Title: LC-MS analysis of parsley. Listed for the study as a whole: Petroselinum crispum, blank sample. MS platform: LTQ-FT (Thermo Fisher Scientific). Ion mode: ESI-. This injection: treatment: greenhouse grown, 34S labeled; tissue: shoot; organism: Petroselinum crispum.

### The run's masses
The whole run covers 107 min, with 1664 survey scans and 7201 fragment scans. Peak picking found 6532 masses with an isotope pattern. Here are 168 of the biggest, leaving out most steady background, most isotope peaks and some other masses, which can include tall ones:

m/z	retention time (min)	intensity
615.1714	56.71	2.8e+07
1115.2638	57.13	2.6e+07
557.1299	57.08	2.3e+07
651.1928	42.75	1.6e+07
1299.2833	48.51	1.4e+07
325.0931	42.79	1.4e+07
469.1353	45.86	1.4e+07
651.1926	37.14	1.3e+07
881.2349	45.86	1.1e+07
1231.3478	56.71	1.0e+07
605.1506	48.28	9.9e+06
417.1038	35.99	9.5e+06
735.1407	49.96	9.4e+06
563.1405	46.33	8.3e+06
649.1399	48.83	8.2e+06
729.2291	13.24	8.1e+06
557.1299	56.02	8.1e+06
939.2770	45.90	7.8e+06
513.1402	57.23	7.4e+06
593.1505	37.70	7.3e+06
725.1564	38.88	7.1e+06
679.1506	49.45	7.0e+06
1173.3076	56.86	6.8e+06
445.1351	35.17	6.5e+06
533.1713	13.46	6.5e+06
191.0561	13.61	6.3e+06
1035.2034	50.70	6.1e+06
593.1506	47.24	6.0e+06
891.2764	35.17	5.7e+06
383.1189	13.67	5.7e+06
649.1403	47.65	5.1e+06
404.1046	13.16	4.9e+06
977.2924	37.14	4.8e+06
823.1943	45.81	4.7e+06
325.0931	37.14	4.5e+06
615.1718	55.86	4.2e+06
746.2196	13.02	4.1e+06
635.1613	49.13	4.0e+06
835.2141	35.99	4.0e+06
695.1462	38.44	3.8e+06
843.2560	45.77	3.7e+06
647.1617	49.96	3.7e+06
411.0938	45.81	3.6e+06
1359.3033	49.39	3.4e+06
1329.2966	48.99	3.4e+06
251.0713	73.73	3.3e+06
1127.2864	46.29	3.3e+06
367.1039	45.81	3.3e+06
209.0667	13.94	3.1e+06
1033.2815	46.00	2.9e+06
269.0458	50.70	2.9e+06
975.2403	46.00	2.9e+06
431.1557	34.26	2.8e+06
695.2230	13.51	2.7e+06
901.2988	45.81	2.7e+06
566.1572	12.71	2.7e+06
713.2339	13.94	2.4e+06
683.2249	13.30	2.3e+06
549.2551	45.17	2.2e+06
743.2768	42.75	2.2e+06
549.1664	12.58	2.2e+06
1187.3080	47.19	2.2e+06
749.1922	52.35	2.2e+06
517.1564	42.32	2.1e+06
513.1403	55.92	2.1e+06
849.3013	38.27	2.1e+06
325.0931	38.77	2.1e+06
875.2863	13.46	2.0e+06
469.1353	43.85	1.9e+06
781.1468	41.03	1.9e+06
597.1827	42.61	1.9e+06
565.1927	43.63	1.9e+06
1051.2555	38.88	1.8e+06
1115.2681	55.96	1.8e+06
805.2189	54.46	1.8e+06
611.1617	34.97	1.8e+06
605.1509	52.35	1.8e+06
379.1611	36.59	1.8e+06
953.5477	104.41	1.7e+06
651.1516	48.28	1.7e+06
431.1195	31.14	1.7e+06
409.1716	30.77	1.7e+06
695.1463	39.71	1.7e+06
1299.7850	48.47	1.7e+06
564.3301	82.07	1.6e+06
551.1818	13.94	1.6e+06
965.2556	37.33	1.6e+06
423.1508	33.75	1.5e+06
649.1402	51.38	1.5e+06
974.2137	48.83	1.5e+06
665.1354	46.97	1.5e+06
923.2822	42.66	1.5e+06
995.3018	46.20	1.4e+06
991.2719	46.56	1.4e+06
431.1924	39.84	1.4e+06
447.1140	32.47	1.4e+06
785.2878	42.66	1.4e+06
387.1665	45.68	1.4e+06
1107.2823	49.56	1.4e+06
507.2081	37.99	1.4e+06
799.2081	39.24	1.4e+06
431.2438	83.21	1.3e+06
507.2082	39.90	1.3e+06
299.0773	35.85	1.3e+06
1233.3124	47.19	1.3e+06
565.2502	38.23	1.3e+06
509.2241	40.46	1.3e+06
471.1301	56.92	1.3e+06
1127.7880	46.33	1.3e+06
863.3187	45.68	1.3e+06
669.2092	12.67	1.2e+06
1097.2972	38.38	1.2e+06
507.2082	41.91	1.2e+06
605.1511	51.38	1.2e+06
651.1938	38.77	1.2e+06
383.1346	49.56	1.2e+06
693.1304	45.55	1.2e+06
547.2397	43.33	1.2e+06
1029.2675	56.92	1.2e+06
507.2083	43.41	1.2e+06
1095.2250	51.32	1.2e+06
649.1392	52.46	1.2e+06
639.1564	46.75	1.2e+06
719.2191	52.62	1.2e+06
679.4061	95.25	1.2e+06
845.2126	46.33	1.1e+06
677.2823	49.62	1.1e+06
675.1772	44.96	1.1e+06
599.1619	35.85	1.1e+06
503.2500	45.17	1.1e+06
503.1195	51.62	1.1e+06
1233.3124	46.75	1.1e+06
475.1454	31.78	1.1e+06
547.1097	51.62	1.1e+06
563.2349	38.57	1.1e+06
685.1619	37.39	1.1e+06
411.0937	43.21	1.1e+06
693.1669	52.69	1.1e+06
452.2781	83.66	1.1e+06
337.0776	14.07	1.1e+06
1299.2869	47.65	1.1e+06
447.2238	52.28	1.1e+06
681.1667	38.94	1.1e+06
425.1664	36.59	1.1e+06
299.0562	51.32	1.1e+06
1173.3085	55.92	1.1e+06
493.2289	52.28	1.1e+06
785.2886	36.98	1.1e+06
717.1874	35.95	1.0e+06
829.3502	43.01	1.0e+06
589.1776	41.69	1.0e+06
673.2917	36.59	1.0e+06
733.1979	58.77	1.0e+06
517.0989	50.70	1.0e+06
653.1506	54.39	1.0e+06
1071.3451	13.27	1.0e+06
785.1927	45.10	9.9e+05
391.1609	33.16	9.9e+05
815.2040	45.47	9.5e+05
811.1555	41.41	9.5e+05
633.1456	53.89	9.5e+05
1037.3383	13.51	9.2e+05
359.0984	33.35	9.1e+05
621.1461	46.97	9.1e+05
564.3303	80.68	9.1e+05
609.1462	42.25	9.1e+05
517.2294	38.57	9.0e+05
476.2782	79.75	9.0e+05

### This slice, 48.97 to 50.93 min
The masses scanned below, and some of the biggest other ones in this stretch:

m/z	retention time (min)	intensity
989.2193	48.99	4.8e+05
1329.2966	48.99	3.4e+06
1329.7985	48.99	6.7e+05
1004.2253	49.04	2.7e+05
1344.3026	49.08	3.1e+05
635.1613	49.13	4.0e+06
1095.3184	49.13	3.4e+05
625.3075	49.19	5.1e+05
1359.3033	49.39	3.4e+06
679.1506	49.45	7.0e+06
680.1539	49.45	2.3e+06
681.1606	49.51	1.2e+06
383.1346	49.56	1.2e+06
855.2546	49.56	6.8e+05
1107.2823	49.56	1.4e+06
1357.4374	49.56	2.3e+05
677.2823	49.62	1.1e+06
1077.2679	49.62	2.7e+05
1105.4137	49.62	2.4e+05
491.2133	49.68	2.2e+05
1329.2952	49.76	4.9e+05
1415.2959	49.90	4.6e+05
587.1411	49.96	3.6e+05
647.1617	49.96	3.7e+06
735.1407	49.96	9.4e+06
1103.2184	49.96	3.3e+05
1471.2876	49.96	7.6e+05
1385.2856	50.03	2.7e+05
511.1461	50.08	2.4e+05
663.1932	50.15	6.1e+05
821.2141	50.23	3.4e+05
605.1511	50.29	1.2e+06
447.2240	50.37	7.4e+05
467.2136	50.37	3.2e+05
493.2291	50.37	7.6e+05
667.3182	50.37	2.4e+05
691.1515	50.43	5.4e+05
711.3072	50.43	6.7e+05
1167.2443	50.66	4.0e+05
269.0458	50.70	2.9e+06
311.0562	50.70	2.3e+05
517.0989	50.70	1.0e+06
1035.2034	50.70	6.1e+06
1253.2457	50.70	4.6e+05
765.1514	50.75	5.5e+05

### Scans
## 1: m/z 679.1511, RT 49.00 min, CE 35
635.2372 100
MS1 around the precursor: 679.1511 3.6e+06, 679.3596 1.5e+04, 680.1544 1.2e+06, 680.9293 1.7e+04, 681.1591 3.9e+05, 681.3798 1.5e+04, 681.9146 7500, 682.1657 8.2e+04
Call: Composition C30H31O18-; not identified further. A better scan would help confirm this. Much of the strong signal is not assigned to this ion.

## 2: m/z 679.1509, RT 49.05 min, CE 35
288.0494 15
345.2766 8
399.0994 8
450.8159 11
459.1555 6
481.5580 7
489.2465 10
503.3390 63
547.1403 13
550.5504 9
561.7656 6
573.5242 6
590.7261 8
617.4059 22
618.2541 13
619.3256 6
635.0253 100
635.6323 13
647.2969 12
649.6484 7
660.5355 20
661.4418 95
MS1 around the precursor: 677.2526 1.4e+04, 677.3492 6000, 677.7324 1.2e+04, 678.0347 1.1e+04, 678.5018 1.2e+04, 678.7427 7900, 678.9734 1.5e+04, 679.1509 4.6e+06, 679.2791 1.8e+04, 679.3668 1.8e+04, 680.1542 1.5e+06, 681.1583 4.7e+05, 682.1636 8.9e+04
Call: Ion formula probably C30H31O18-. Much of the strong signal is not assigned to this ion.

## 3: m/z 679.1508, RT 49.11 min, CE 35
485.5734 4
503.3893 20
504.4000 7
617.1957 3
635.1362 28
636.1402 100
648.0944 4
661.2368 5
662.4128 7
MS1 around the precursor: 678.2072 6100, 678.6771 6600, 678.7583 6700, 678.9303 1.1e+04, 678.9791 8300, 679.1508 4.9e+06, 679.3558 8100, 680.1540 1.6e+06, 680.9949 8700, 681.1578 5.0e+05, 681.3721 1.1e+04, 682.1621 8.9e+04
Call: Composition C30H31O18-; not identified further. A better scan would help confirm this. Much of the strong signal is not assigned to this ion.

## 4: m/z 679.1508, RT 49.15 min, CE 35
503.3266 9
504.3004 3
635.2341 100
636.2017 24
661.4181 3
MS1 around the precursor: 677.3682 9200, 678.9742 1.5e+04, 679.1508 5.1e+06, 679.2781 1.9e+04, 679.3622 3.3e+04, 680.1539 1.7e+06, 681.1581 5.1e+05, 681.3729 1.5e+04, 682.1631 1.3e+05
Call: Composition C30H31O18-; not identified further. A better scan would help confirm this. Much of the strong signal is not assigned to this ion.

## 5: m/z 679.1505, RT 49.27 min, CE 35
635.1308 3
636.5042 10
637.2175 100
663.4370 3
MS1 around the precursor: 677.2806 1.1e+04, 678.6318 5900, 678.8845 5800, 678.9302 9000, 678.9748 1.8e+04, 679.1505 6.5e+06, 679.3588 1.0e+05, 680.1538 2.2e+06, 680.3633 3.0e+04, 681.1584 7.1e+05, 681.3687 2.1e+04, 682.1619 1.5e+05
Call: Ion formula probably C30H31O18-. A better scan would help confirm this. Much of the strong signal is not assigned to this ion.

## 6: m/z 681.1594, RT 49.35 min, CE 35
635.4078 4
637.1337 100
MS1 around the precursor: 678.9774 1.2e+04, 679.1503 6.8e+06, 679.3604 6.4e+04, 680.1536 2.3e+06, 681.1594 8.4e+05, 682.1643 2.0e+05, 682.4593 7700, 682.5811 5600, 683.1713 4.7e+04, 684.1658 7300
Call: Ion formula probably C30H31O18-. What was isolated is the M+2 isotope of that ion.

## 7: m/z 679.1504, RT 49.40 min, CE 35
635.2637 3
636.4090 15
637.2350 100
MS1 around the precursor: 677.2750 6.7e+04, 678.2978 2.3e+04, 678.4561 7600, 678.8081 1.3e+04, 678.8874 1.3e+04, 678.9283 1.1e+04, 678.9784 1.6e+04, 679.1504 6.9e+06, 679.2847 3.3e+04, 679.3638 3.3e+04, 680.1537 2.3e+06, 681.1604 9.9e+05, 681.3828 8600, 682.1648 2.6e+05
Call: Ion formula probably C30H31O18-. A better scan would help confirm this. Much of the strong signal is not assigned to this ion.

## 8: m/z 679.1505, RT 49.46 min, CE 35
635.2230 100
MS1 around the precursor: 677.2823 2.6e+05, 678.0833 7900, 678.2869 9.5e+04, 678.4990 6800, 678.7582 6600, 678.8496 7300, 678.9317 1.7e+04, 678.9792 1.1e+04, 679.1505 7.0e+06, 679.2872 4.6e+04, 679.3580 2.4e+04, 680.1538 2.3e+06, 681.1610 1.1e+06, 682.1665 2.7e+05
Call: Ion formula probably C30H31O18-. A better scan would help confirm this. Much of the strong signal is not assigned to this ion.

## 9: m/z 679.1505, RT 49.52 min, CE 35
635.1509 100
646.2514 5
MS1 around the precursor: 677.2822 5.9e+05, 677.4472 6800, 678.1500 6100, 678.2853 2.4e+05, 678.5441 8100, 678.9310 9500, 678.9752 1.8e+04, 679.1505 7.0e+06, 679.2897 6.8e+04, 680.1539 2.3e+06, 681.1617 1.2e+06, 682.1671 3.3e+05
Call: Ion formula probably C30H31O18-. A better scan would help confirm this.

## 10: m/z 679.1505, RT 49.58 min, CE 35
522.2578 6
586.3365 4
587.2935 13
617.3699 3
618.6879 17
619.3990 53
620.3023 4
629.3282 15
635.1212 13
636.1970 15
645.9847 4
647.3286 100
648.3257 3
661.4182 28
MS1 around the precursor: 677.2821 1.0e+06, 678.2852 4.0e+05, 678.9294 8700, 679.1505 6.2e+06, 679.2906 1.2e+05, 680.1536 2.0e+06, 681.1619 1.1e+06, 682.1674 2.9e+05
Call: Ion formula probably C30H31O18-. A better scan would help confirm this. Much of the strong signal is not assigned to this ion.

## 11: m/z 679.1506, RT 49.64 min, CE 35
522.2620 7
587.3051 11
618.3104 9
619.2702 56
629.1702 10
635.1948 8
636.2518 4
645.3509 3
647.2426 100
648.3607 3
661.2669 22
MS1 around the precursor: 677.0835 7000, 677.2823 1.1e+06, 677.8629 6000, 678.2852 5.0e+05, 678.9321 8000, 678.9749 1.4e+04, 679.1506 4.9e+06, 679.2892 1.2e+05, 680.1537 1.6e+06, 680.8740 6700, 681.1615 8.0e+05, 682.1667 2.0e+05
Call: Ion formula probably C30H31O18-. A better scan would help confirm this. Much of the strong signal is not assigned to this ion.

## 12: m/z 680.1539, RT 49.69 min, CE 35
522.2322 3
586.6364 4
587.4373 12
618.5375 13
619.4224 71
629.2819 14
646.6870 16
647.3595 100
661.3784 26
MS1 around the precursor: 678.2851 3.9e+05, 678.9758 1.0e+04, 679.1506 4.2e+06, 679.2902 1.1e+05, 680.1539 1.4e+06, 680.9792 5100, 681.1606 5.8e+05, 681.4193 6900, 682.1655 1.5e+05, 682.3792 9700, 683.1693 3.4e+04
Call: Ion formula probably C30H31O18-. What was isolated is the M+1 isotope of that ion.

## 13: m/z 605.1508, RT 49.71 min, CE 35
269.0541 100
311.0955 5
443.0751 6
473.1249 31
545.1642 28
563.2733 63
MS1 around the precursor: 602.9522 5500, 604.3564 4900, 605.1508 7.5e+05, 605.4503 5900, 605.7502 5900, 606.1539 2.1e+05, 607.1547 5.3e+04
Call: Composition C28H29O15-; not identified further. A better scan would help confirm this.

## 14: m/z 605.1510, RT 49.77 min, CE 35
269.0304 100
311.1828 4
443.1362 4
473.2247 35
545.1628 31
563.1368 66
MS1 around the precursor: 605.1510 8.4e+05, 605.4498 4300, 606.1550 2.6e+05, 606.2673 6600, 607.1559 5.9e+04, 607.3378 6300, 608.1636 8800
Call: Ion formula probably C28H29O15-. A better scan would help confirm this.

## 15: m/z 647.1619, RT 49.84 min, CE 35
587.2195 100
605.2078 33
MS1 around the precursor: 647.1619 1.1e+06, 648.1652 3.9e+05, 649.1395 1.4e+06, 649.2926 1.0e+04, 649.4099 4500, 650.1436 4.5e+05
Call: Composition C30H31O16-; not identified further. A better scan would help confirm this. Much of the strong signal is not assigned to this ion.

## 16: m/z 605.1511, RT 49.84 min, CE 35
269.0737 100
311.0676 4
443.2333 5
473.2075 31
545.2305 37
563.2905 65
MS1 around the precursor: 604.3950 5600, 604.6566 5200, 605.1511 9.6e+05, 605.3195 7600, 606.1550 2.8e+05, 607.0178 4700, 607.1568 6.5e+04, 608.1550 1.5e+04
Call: Ion formula probably C28H29O15-. A better scan would help confirm this. Much of the strong signal is not assigned to this ion.

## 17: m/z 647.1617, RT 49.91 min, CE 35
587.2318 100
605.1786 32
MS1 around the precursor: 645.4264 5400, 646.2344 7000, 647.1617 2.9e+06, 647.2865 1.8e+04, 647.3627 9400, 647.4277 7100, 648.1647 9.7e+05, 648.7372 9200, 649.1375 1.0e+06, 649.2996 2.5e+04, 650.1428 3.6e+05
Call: Composition C30H31O16-; not identified further. A better scan would help confirm this. Much of the strong signal is not assigned to this ion.

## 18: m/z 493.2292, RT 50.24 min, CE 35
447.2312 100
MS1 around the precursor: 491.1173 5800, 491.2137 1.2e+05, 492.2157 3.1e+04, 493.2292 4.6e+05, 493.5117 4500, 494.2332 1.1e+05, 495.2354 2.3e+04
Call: Ion formula probably C22H37O12-. A better scan would help confirm this. Much of the strong signal is not assigned to this ion.

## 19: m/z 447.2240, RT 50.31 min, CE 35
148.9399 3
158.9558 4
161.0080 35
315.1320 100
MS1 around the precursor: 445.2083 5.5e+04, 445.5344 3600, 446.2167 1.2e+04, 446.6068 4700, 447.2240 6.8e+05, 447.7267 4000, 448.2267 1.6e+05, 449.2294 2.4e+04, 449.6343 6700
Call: Ion formula probably C21H35O10-. This ion alone may not settle the call.

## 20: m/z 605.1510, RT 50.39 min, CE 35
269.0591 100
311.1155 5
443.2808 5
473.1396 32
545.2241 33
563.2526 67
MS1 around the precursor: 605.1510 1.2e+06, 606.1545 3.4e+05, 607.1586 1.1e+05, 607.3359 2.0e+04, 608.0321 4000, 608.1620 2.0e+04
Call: Composition C28H29O15-; not identified further. A better scan would help confirm this. Much of the strong signal is not assigned to this ion.

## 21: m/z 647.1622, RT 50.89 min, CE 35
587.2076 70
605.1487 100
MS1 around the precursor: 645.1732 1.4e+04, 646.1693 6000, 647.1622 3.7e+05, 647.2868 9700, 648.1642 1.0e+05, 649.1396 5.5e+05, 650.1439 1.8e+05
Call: Ion formula probably C30H31O16-. A better scan would help confirm this. (p = 0.83).
Peaks: 605.1487: C28H29O15-

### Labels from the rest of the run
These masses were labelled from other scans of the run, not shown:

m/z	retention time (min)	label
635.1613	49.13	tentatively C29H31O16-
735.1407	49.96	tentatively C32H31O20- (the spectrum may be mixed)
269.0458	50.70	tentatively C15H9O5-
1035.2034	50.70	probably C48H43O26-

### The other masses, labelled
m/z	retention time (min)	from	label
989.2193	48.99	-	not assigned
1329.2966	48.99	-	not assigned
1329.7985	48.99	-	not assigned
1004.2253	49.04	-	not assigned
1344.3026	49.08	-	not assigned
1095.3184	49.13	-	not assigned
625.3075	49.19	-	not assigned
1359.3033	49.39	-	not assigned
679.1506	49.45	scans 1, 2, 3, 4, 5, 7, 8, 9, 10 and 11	probably C30H31O18- (the spectrum may be mixed)
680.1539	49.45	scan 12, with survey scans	probably an isotope peak of 679.1506
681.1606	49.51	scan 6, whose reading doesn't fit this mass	not assigned
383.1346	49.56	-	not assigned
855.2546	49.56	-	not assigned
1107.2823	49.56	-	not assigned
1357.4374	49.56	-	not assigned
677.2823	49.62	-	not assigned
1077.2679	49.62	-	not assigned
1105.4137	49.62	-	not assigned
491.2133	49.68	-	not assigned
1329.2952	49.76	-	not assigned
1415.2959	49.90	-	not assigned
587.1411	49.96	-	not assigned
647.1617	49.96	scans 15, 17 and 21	probably C30H31O16- (the spectrum may be mixed)
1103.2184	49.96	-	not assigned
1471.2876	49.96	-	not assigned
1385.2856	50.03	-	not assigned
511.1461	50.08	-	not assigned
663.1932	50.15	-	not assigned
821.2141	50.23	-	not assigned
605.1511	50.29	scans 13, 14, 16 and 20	probably C28H29O15-
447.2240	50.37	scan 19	tentatively C21H35O10-
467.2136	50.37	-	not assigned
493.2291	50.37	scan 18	tentatively C22H37O12- (the spectrum may be mixed)
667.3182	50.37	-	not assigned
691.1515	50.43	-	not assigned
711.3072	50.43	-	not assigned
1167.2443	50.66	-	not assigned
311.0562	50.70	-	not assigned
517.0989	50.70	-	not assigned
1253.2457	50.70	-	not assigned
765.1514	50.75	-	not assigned